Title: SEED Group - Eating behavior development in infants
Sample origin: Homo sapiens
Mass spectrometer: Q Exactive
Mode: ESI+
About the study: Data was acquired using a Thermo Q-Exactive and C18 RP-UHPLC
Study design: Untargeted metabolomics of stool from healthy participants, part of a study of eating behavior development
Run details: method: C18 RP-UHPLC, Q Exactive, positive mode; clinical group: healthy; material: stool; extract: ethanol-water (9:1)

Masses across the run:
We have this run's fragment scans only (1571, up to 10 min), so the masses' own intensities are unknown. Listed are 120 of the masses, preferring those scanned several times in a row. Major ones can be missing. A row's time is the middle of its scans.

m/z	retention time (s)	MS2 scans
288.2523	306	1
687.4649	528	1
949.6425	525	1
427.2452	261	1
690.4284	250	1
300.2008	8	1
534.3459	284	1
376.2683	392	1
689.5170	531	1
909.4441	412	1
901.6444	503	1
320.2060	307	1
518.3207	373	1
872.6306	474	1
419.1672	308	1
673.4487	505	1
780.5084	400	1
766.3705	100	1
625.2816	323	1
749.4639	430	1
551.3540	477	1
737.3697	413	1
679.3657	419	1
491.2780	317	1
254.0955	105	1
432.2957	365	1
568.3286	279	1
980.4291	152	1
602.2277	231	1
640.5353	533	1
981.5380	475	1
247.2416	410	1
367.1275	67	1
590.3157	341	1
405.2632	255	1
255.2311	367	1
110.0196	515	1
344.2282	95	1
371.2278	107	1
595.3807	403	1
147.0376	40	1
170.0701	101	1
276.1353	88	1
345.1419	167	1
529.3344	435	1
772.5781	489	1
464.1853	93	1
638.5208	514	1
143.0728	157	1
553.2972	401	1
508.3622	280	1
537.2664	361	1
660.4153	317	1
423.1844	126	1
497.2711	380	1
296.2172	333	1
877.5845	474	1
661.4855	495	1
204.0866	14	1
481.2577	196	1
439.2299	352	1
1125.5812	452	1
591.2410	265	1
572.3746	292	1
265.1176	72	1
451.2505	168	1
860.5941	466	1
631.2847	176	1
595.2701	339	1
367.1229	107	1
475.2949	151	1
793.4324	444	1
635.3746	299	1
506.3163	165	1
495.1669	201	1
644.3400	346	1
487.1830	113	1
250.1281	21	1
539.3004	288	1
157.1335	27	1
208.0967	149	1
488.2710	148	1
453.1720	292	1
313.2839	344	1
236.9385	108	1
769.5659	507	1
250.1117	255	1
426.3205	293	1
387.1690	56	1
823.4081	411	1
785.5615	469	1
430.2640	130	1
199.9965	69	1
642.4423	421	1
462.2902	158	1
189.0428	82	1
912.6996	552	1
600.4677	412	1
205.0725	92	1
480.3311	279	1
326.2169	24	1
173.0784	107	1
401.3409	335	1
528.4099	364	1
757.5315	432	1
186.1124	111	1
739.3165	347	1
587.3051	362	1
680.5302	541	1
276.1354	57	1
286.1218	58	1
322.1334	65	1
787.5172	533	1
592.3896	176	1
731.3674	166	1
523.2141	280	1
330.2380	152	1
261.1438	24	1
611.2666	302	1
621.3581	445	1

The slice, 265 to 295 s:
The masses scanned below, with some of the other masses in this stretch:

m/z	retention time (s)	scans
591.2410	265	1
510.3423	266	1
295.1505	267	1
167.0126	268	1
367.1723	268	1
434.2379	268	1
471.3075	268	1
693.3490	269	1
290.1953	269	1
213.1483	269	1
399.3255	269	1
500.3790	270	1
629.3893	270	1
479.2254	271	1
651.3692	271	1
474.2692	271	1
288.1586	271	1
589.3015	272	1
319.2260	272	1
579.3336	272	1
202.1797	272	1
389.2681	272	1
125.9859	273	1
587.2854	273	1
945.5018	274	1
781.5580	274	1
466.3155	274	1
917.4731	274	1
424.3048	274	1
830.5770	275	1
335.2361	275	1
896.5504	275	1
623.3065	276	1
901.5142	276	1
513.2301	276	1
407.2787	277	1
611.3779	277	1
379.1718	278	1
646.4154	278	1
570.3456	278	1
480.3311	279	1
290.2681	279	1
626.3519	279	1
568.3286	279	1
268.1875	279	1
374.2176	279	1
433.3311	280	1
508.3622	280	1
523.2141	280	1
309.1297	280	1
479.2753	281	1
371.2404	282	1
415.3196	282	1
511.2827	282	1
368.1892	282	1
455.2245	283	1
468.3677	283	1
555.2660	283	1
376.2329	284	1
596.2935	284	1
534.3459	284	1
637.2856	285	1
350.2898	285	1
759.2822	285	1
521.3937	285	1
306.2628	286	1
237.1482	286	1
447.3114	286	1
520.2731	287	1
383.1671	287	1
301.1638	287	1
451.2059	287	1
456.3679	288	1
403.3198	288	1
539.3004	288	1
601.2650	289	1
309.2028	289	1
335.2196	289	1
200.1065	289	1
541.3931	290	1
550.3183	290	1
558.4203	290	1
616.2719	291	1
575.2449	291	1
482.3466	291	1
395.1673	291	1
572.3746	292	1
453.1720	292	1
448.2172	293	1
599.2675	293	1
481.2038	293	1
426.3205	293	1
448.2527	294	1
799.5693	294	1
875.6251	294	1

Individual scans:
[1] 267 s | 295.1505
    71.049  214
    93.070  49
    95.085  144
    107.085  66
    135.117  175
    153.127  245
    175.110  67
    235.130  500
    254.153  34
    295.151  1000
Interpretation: Likely formula C14H24O5 ([M+Na]+, ion C14H24NaO5+). This scan alone may not settle the call. Confidence 0.83.

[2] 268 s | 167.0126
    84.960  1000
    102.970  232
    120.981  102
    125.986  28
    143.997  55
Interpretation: Likely inorganic or metal-containing ion. Confidence 0.80.

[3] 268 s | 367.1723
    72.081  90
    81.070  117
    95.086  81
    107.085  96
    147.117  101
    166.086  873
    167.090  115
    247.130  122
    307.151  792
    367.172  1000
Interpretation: Assigned ions: 307.151 C15H24NaO5+, 247.130 C13H20NaO3+, 147.117 C11H15+, 107.085 C8H11+, 95.086 C7H11+, 81.070 C6H9+. Likely formula C17H28O7 ([M+Na]+, ion C17H28NaO7+). Confidence 0.90.

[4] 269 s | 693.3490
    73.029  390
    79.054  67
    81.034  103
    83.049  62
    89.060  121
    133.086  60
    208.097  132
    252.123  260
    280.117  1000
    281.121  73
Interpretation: Fragments with one fitting formula: 89.060 C4H9O2+, 83.049 C5H7O+, 81.034 C5H5O+, 79.054 C6H7+, 73.029 C3H5O2+.

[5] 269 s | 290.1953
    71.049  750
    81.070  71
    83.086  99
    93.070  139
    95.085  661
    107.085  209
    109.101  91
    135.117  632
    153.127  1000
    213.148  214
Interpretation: Appears at about the same time as scan 1, and together they fit one molecule, C14H24O5, as [M+Na]+ there and [M+NH4]+ here. So this ion is probably C14H28NO5+.

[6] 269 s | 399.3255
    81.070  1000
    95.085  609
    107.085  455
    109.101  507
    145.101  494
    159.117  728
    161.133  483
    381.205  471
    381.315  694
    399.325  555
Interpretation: Neutral losses: H2O to 381.315. Fragments with one fitting formula: 159.117 C12H15+, 145.101 C11H13+, 109.101 C8H13+, 95.085 C7H11+, 81.070 C6H9+.

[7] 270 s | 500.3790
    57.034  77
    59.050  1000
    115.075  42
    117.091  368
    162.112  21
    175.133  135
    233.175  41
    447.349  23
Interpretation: Peaks explained: 117.091 C6H13O2+, 59.050 C3H7O+. [M+NH4]+ of C24H50O9, probably PPG (8), CC(O)COC(C)COC(C)COC(C)COC(C)COC(C)COC(C)COC(C)CO. Confidence 0.72. Class: Organooxygen compounds.
Ranked candidates for C24H50O9 [M+NH4]+: PPG (8), CC(O)COC(C)COC(C)COC(C)COC(C)COC(C)COC(C)COC(C)CO 72%; CC(O)COC(C)COC(C)COC(C)COCC(C)OCC(C)OCC(C)OCC(C)O 6%; something else 22%

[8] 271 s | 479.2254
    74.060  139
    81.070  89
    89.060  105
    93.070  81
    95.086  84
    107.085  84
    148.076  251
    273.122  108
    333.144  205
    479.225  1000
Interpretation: Fragments with one fitting formula: 107.085 C8H11+, 95.086 C7H11+, 89.060 C4H9O2+, 81.070 C6H9+, 74.060 C3H8NO+. Commonly read as 89.060 (polyethylene glycol unit), though other structures fit.

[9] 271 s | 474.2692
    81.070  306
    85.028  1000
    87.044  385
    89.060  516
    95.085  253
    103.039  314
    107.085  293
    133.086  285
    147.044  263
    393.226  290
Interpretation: Assigned product ions: 103.039 C4H7O3+, 89.060 C4H9O2+, 87.044 C4H7O2+, 85.028 C4H5O2+. Tentative composition C23H40NO9+. Confidence 0.55.

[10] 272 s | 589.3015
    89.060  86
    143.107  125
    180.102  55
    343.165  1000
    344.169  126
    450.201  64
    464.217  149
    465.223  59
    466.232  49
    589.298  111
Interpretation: Peaks explained: 466.232 C26H32N3O5+, 464.217 C26H30N3O5+, 450.201 C25H28N3O5+, 343.165 C19H23N2O4+, 180.102 C10H14NO2+, 143.107 C8H15O2+. [M+H]+ of C33H40N4O6; best candidate, uncertain: C=CC1=C(C)C(CC2=NC(=Cc3[nH]c(CC4NC(=O)C(C)=C4CC)c(C)c3CCC(=O)O)C(CCC(=O)O)=C2C)NC1=O. Confidence 0.63. Class: Tetrapyrroles and derivatives.
Ranked candidates for C33H40N4O6 [M+H]+: C=CC1=C(C)C(CC2=NC(=Cc3[nH]c(CC4NC(=O)C(C)=C4CC)c(C)c3CCC(=O)O)C(CCC(=O)O)=C2C)NC1=O 63%; something else 37%

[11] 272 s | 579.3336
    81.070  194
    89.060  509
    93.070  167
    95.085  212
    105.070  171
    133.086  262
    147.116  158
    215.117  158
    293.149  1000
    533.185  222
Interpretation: Fragments with one fitting formula: 105.070 C8H9+, 95.085 C7H11+, 93.070 C7H9+, 89.060 C4H9O2+, 81.070 C6H9+. Commonly read as 89.060 (polyethylene glycol unit), though other structures fit.

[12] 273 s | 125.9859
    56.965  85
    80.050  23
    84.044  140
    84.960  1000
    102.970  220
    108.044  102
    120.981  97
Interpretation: Likely calcium adduct ion: CaC3H4NO2+. Confidence 0.65.

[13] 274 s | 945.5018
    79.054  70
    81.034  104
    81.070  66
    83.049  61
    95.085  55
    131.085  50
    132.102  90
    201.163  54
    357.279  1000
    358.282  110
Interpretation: Tentative composition C48H81O14S2+. This scan alone may not settle the call. Confidence 0.56.
Ranked candidates for C24H40O7S [2M+H]+: Ursodeoxycholic acid 3-sulfate, CC(CCC(=O)O)C1CCC2C3C(O)CC4CC(OS(=O)(=O)O)CCC4(C)C3CCC12C 7%; CC(CCC(=O)O)C1CCC2C3CCC4CC(OS(=O)(=O)O)CCC4(C)C3CC(O)C12C 6%; deoxycholic acid 12-sulfate, CC(CCC(=O)O)C1CCC2C3CCC4CC(O)CCC4(C)C3CC(OS(=O)(=O)O)C12C 3%; something else 84%

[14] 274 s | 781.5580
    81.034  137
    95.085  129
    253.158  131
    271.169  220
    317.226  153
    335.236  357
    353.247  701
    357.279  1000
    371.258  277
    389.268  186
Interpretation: Assigned product ions: 389.268 C24H37O4+, 371.258 C24H35O3+, 357.279 C24H37O2+, 353.247 C24H33O2+, 335.236 C24H31O+, 271.169 C18H23O2+. Tentative composition C48H77O8+. Confidence 0.78. Class: Steroids and steroid derivatives.

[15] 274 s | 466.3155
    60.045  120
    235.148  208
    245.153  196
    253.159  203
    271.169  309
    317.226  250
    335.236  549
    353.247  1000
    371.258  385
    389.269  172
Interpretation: Peaks explained: 353.247 C24H33O2+, 335.236 C24H31O+. Likely formula C26H40O6 ([M+NH4]+, ion C26H44NO6+). Confidence 0.71. Class: Steroids and steroid derivatives.

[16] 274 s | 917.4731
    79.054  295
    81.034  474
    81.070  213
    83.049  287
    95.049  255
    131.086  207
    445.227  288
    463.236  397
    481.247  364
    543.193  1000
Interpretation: Tentative composition C45H73O19+. This scan alone may not settle the call. Confidence 0.72.

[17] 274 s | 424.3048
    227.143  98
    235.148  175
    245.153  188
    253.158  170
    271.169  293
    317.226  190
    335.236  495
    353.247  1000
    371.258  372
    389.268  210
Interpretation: Peaks explained: 389.268 C24H37O4+, 371.258 C24H35O3+, 353.247 C24H33O2+, 335.236 C24H31O+, 227.143 C16H19O+. [M+NH4]+ of C24H38O5; best candidate, uncertain: 7-Ketodeoxycholic acid, CC(CCC(=O)O)C1CCC2C3C(=O)CC4CC(O)CCC4(C)C3CC(O)C12C. Confidence 0.67. Class: Steroids and steroid derivatives.
Ranked candidates for C24H38O5 [M+NH4]+: 7-Ketodeoxycholic acid, CC(CCC(=O)O)C1CCC2C3C(=O)CC4CC(O)CCC4(C)C3CC(O)C12C 67%; something else 33%

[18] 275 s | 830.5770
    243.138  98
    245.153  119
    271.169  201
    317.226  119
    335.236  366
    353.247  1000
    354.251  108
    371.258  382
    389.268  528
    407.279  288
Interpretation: Elutes with scan 17, and together they fit one molecule, C24H38O5, as [M+NH4]+ there and [2M+NH4]+ here. Without that clue: Tentatively CC(CCC(=O)O)C1CCC2C3C(O)C(=O)C4CC(O)CCC4(C)C3CCC12C or a related isomer (C24H38O5, [2M+NH4]+). Confidence 0.50. Class: Steroids and steroid derivatives. This ion alone may not settle the call.

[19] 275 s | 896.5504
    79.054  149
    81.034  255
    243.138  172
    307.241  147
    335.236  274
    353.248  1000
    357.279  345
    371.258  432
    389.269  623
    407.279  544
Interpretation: Fragments with one fitting formula: 81.034 C5H5O+, 79.054 C6H7+.

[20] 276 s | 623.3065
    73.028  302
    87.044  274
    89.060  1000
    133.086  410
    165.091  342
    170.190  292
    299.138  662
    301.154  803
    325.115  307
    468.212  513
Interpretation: Peaks explained: 468.212 C25H30N3O6+, 325.115 C13H17N4O6+, 301.154 C17H21N2O3+, 299.138 C17H19N2O3+, 165.091 C10H13O2+, 73.028 C3H5O2+. Tentative composition C33H43N4O8+. Confidence 0.78.

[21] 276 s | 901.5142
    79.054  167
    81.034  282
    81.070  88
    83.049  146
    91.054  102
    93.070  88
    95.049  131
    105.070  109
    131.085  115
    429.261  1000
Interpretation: Fragments with one fitting formula: 131.085 C10H11+, 95.049 C6H7O+, 83.049 C5H7O+, 81.034 C5H5O+, 79.054 C6H7+.

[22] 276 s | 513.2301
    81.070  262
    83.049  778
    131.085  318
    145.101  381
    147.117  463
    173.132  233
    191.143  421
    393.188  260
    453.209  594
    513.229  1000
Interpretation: Likely formula C23H38O11 ([M+Na]+, ion C23H38NaO11+). This scan alone may not settle the call. Confidence 0.74.

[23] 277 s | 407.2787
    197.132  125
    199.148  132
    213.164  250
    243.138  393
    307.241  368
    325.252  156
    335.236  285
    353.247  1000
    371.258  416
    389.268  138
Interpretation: Comes out with scan 17, and together they fit one molecule, C24H38O5, as [M+NH4]+ there and [M+H]+ here. Going by this scan only: Assigned ions: 371.258 C24H35O3+, 353.247 C24H33O2+, 307.241 C23H31+. Putatively 3-alpha-7-beta-12-keto (C24H38O5, [M+H]+): OC1CCC2(C)C(C1)CC(O)C1C2CC(=O)C2(C)C(C(C)CCC(=O)O)CCC12. Belongs to Lipids and lipid-like molecules / Steroids and steroid derivatives.

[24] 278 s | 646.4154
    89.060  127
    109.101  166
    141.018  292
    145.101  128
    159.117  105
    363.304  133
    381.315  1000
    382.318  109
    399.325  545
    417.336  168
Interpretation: Peaks explained: 417.336 C27H45O3+, 141.018 C6H5O4+, 109.101 C8H13+. Likely formula C33H56O11 ([M+NH4]+, ion C33H60NO11+).

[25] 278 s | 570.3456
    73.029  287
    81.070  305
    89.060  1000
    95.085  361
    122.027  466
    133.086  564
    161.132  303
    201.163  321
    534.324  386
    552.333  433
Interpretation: Likely formula C30H51NO7S ([M+H]+, ion C30H52NO7S+). This scan alone may not settle the call. Confidence 0.82.

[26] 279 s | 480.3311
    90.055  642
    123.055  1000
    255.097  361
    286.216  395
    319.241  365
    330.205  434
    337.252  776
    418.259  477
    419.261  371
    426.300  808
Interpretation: Fragment formulas: 426.300 C27H40NO3+, 418.259 C24H36NO5+, 337.252 C24H33O+, 90.055 C3H8NO2+. The ion is C27H46NO6+. Confidence 0.99. Class: Steroids and steroid derivatives.

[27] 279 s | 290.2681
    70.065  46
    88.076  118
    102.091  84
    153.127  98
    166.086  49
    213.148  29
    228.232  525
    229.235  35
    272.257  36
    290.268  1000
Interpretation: Peaks explained: 228.232 C14H30NO+, 88.076 C4H10NO+. [M+H]+ of C16H35NO3; probably 2-[decyl-[2-(2-hydroxyethoxy)ethyl]amino]ethanol, CCCCCCCCCCN(CCO)CCOCCO or a near isomer. Confidence 0.73. Class: Organonitrogen compounds.

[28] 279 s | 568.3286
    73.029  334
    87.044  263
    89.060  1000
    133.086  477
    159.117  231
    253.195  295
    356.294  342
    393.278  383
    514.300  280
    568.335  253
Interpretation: Tentative composition C30H50NO7S+. This scan alone may not settle the call. Confidence 0.89.

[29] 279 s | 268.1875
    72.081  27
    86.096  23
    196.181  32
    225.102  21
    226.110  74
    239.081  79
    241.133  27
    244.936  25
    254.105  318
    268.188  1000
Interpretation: The ion is C13H27NNaO3+. This ion alone may not settle the call.

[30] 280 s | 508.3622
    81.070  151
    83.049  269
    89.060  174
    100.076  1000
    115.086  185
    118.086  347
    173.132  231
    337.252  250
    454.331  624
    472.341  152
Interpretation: Assigned product ions: 454.331 C29H44NO3+, 118.086 C5H12NO2+, 100.076 C5H10NO+, 83.049 C5H7O+. Tentatively Val-CA, CC(C)C(NC(=O)CCC(C)C1CCC2C3C(O)CC4CC(O)CCC4(C)C3CC(O)C12C)C(=O)O or a related isomer (C29H49NO6, [M+H]+). Confidence 0.69. Class: Steroids and steroid derivatives.

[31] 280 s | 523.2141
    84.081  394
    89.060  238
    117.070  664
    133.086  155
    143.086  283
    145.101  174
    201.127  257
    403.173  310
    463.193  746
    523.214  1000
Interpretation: Candidate ion formulas, none certain: C21H35N2O13+ 0.15. Neutral losses: C2H4O2 to 463.193. Fragments with one fitting formula: 145.101 C11H13+, 143.086 C11H11+, 117.070 C9H9+, 89.060 C4H9O2+, 84.081 C5H10N+. Commonly read as 89.060 (polyethylene glycol unit), 84.081 (lysine or pipecolate immonium), though other structures fit.

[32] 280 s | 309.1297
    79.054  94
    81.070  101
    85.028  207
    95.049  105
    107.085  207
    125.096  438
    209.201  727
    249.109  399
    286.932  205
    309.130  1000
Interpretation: Neutral losses: C2H4O2 to 249.109. Fragments with one fitting formula: 125.096 C8H13O+, 107.085 C8H11+, 95.049 C6H7O+, 85.028 C4H5O2+, 81.070 C6H9+.

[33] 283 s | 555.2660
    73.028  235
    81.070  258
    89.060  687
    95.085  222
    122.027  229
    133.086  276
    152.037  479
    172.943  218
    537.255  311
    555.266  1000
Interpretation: Neutral losses: H2O to 537.255. Fragments with one fitting formula: 95.085 C7H11+, 89.060 C4H9O2+, 81.070 C6H9+, 73.028 C3H5O2+. Commonly read as 89.060 (polyethylene glycol unit), though other structures fit.

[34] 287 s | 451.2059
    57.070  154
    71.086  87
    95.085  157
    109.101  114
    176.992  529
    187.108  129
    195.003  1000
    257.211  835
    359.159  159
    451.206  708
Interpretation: Fragment formulas: 359.159 C15H29NaO6P+, 257.211 C15H29O3+, 195.003 C3H9NaO6P+, 176.992 C3H7NaO5P+. Likely the lipid LPG 12:0 (C18H37O9P, [M+Na]+). Confidence 0.74.

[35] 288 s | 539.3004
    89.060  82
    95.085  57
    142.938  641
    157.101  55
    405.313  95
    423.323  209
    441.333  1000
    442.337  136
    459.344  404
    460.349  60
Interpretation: Peaks explained: 459.344 C27H48NaO4+, 441.333 C27H46NaO3+. Likely formula C27H48O7S ([M+Na]+, ion C27H48NaO7S+). Confidence 0.95. Class: Steroids and steroid derivatives.

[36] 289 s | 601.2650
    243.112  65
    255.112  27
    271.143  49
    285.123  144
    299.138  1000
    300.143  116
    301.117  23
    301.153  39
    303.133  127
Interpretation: Assigned product ions: 303.133 C16H19N2O4+, 299.138 C17H19N2O3+, 285.123 C16H17N2O3+, 271.143 C16H19N2O2+, 243.112 C14H15N2O2+. The ion is C33H37N4O7+. Confidence 0.95. Class: Tetrapyrroles and derivatives.

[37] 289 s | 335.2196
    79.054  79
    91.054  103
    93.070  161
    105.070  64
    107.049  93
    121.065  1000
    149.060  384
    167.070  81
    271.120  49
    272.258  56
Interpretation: Fragments: 149.060 C9H9O2+, 121.065 C8H9O+, 93.070 C7H9+. The ion is C20H31O4+. Confidence 0.99.

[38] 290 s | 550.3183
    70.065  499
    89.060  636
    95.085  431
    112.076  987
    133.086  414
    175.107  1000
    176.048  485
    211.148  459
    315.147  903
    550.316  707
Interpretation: Fragments with one fitting formula: 112.076 C6H10NO+, 95.085 C7H11+, 89.060 C4H9O2+, 70.065 C4H8N+. Commonly read as 89.060 (polyethylene glycol unit), 70.065 (proline immonium), though other structures fit.

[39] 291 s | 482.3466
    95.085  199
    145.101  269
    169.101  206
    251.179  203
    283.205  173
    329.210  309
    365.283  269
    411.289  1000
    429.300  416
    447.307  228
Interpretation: Assigned ions: 429.300 C27H41O4+, 411.289 C27H39O3+, 365.283 C26H37O+, 145.101 C11H13+. Likely formula C27H44O6 ([M+NH4]+, ion C27H48NO6+). Confidence 0.92. Class: Steroids and steroid derivatives.
Ranked candidates for C27H44O6 [M+NH4]+: Ecdysone, CC(C(O)CCC(C)(C)O)C1CCC2(O)C3=CC(=O)C4CC(O)C(O)CC4(C)C3CCC12C 15%; Ponasterone A, CC(C)CCC(O)C(C)(O)C1CCC2(O)C3=CC(=O)C4CC(O)C(O)CC4(C)C3CCC12C 8%; CC(=CCCC(C)C1CCC2C3C(O)CC4CC(O)CC(O)C4(C)C3CC(O)C12C)C(=O)O 3%; something else 74%

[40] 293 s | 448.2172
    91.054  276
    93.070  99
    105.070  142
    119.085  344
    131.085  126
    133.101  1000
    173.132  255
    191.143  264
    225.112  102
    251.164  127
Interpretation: Assigned product ions: 191.143 C13H19O+, 173.132 C13H17+, 119.085 C9H11+, 91.054 C7H7+. Likely formula C20H30O10 ([M+NH4]+, ion C20H34NO10+). Confidence 0.81.
Ranked candidates for C20H30O10 [M+NH4]+: CC(=O)OC(C)CC(CC(CC1CC(OC(C)=O)CC(=O)O1)OC(C)=O)OC(C)=O 29%; CC(=O)OCC1C(COC(C)=O)C(COC(C)=O)C(COC(C)=O)C1COC(C)=O 3%; something else 68%

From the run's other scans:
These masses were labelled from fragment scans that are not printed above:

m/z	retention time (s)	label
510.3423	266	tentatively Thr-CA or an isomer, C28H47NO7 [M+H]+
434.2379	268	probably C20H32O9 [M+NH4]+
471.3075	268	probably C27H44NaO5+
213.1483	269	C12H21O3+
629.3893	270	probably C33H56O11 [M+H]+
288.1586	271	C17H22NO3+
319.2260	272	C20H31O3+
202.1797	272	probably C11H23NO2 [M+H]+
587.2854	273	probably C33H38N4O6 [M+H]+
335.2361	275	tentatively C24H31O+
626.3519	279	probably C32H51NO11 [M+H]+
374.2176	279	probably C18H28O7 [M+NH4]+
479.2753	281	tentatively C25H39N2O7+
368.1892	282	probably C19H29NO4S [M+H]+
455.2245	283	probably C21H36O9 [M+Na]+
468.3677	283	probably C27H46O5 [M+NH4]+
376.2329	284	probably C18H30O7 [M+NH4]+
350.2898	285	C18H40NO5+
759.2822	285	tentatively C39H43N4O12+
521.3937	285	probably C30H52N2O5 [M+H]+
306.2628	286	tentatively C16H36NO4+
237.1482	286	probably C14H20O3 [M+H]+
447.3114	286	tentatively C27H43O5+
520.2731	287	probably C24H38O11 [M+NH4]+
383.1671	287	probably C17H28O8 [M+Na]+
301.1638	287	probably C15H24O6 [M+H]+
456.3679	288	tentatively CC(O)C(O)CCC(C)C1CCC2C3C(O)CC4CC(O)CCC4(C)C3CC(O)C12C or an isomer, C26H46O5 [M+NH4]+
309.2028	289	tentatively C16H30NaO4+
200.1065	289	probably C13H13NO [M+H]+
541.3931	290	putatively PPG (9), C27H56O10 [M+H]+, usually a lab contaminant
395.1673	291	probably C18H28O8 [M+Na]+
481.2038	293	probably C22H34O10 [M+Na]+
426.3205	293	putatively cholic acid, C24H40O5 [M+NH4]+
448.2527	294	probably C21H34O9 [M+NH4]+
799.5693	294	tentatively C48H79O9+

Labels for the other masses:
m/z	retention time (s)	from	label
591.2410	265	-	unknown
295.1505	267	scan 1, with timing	probably [M+Na]+ of the molecule that gives 290.1953 (C14H24O5)
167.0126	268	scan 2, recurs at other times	probably an inorganic or metal-containing ion (perhaps background, or a peak's tail)
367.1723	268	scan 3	probably C17H28O7 [M+Na]+
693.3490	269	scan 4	unknown
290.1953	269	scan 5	probably C14H24O5 [M+NH4]+
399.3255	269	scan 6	unknown
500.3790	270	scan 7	likely PPG (8), C24H50O9 [M+NH4]+, usually a lab contaminant
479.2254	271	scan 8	unknown
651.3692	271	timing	probably [M+Na]+ of the molecule that gives 629.3893 (C33H56O11)
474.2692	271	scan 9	tentatively C23H40NO9+
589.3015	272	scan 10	tentatively C=CC1=C(C)C(CC2=NC(=Cc3[nH]c(CC4NC(=O)C(C)=C4CC)c(C)c3CCC(=O)O)C(CCC(=O)O)=C2C)NC1=O, C33H40N4O6 [M+H]+
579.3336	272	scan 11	unknown
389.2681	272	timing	probably [M+H-H2O]+ of the molecule that gives 407.2787 (putatively 3-alpha-7-beta-12-keto)
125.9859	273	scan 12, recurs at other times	probably a calcium adduct ion (perhaps background, or a peak's tail)
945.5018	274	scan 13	tentatively C48H81O14S2+
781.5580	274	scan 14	tentatively C48H77O8+
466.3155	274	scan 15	probably C26H40O6 [M+NH4]+
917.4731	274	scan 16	tentatively C45H73O19+
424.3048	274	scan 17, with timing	tentatively 7-Ketodeoxycholic acid, C24H38O5 [M+NH4]+, though it may just be [M+NH4]+ of the molecule that gives 407.2787 (putatively 3-alpha-7-beta-12-keto)
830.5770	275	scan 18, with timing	tentatively CC(CCC(=O)O)C1CCC2C3C(O)C(=O)C4CC(O)CCC4(C)C3CCC12C or an isomer, C24H38O5 [2M+NH4]+, though it may just be [2M+NH4]+ of the molecule that gives 407.2787 (putatively 3-alpha-7-beta-12-keto)
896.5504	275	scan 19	unknown
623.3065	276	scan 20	tentatively C33H43N4O8+
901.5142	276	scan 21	unknown
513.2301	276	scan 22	probably C23H38O11 [M+Na]+
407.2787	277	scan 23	putatively 3-alpha-7-beta-12-keto, C24H38O5 [M+H]+
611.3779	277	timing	probably [M+H-H2O]+ of the molecule that gives 646.4154 (C33H56O11)
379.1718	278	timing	probably [M+Na]+ of the molecule that gives 374.2176 (C18H28O7)
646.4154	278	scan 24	probably C33H56O11 [M+NH4]+
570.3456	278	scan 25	probably C30H51NO7S [M+H]+
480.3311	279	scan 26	C27H46NO6+
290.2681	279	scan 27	likely 2-[decyl-[2-(2-hydroxyethoxy)ethyl]amino]ethanol or an isomer, C16H35NO3 [M+H]+, usually a lab contaminant
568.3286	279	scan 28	tentatively C30H50NO7S+
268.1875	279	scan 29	probably C13H27NNaO3+
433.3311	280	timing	probably [M+H-H2O]+ of the molecule that gives 468.3677 (C27H46O5)
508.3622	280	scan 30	tentatively Val-CA or an isomer, C29H49NO6 [M+H]+
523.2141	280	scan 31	unknown
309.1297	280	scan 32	unknown
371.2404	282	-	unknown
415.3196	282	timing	probably [M+H-2H2O]+ of the molecule that gives 468.3677 (C27H46O5)
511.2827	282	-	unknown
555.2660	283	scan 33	unknown
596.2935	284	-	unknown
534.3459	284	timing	probably [M+NH4]+ of the molecule that gives 539.3004 (C27H48O7S)
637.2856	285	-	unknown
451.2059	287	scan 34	likely LPG 12:0, C18H37O9P [M+Na]+
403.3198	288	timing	probably [M+H-2H2O]+ of the molecule that gives 456.3679 (C26H46O5)
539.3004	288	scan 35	probably C27H48O7S [M+Na]+
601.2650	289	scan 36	C33H37N4O7+
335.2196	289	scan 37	C20H31O4+
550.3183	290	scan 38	unknown
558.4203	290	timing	probably [M+NH4]+ of the molecule that gives 541.3931 (putatively PPG (9)), usually a lab contaminant
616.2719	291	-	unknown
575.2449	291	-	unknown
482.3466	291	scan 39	probably C27H44O6 [M+NH4]+
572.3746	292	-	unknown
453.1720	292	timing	probably [M+Na]+ of the molecule that gives 448.2172 (C20H30O10)
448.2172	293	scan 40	probably C20H30O10 [M+NH4]+
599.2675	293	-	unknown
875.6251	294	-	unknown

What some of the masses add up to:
- At 269 s, 2 masses probably come from one molecule, C14H24O5: 290.1953 [M+NH4]+ and 295.1505 [M+Na]+.
- At 270 s, 2 masses probably come from one molecule, C33H56O11: 629.3893 [M+H]+ and 651.3692 [M+Na]+.
- At 277 s, 2 masses probably come from one molecule, putatively 3-alpha-7-beta-12-keto (C24H38O5): 407.2787 [M+H]+ and 389.2681 [M+H-H2O]+.
- At 278 s, 2 masses probably come from one molecule, C33H56O11: 646.4154 [M+NH4]+ and 611.3779 [M+H-H2O]+.
- At 279 s, 2 masses probably come from one molecule, C18H28O7: 374.2176 [M+NH4]+ and 379.1718 [M+Na]+.
- At 283 s, 3 masses probably come from one molecule, C27H46O5: 468.3677 [M+NH4]+, 433.3311 [M+H-H2O]+ and 415.3196 [M+H-2H2O]+.
- At 288 s, 2 masses probably come from one molecule, tentatively CC(O)C(O)CCC(C)C1CCC2C3C(O)CC4CC(O)CCC4(C)C3CC(O)C12C or an isomer (C26H46O5): 456.3679 [M+NH4]+ and 403.3198 [M+H-2H2O]+.
- At 288 s, 2 masses probably come from one molecule, C27H48O7S: 539.3004 [M+Na]+ and 534.3459 [M+NH4]+.
- At 290 s, 2 masses probably come from one molecule, putatively PPG (9) (C27H56O10), usually a lab contaminant: 541.3931 [M+H]+ and 558.4203 [M+NH4]+.
- At 293 s, 2 masses probably come from one molecule, C20H30O10: 448.2172 [M+NH4]+ and 453.1720 [M+Na]+.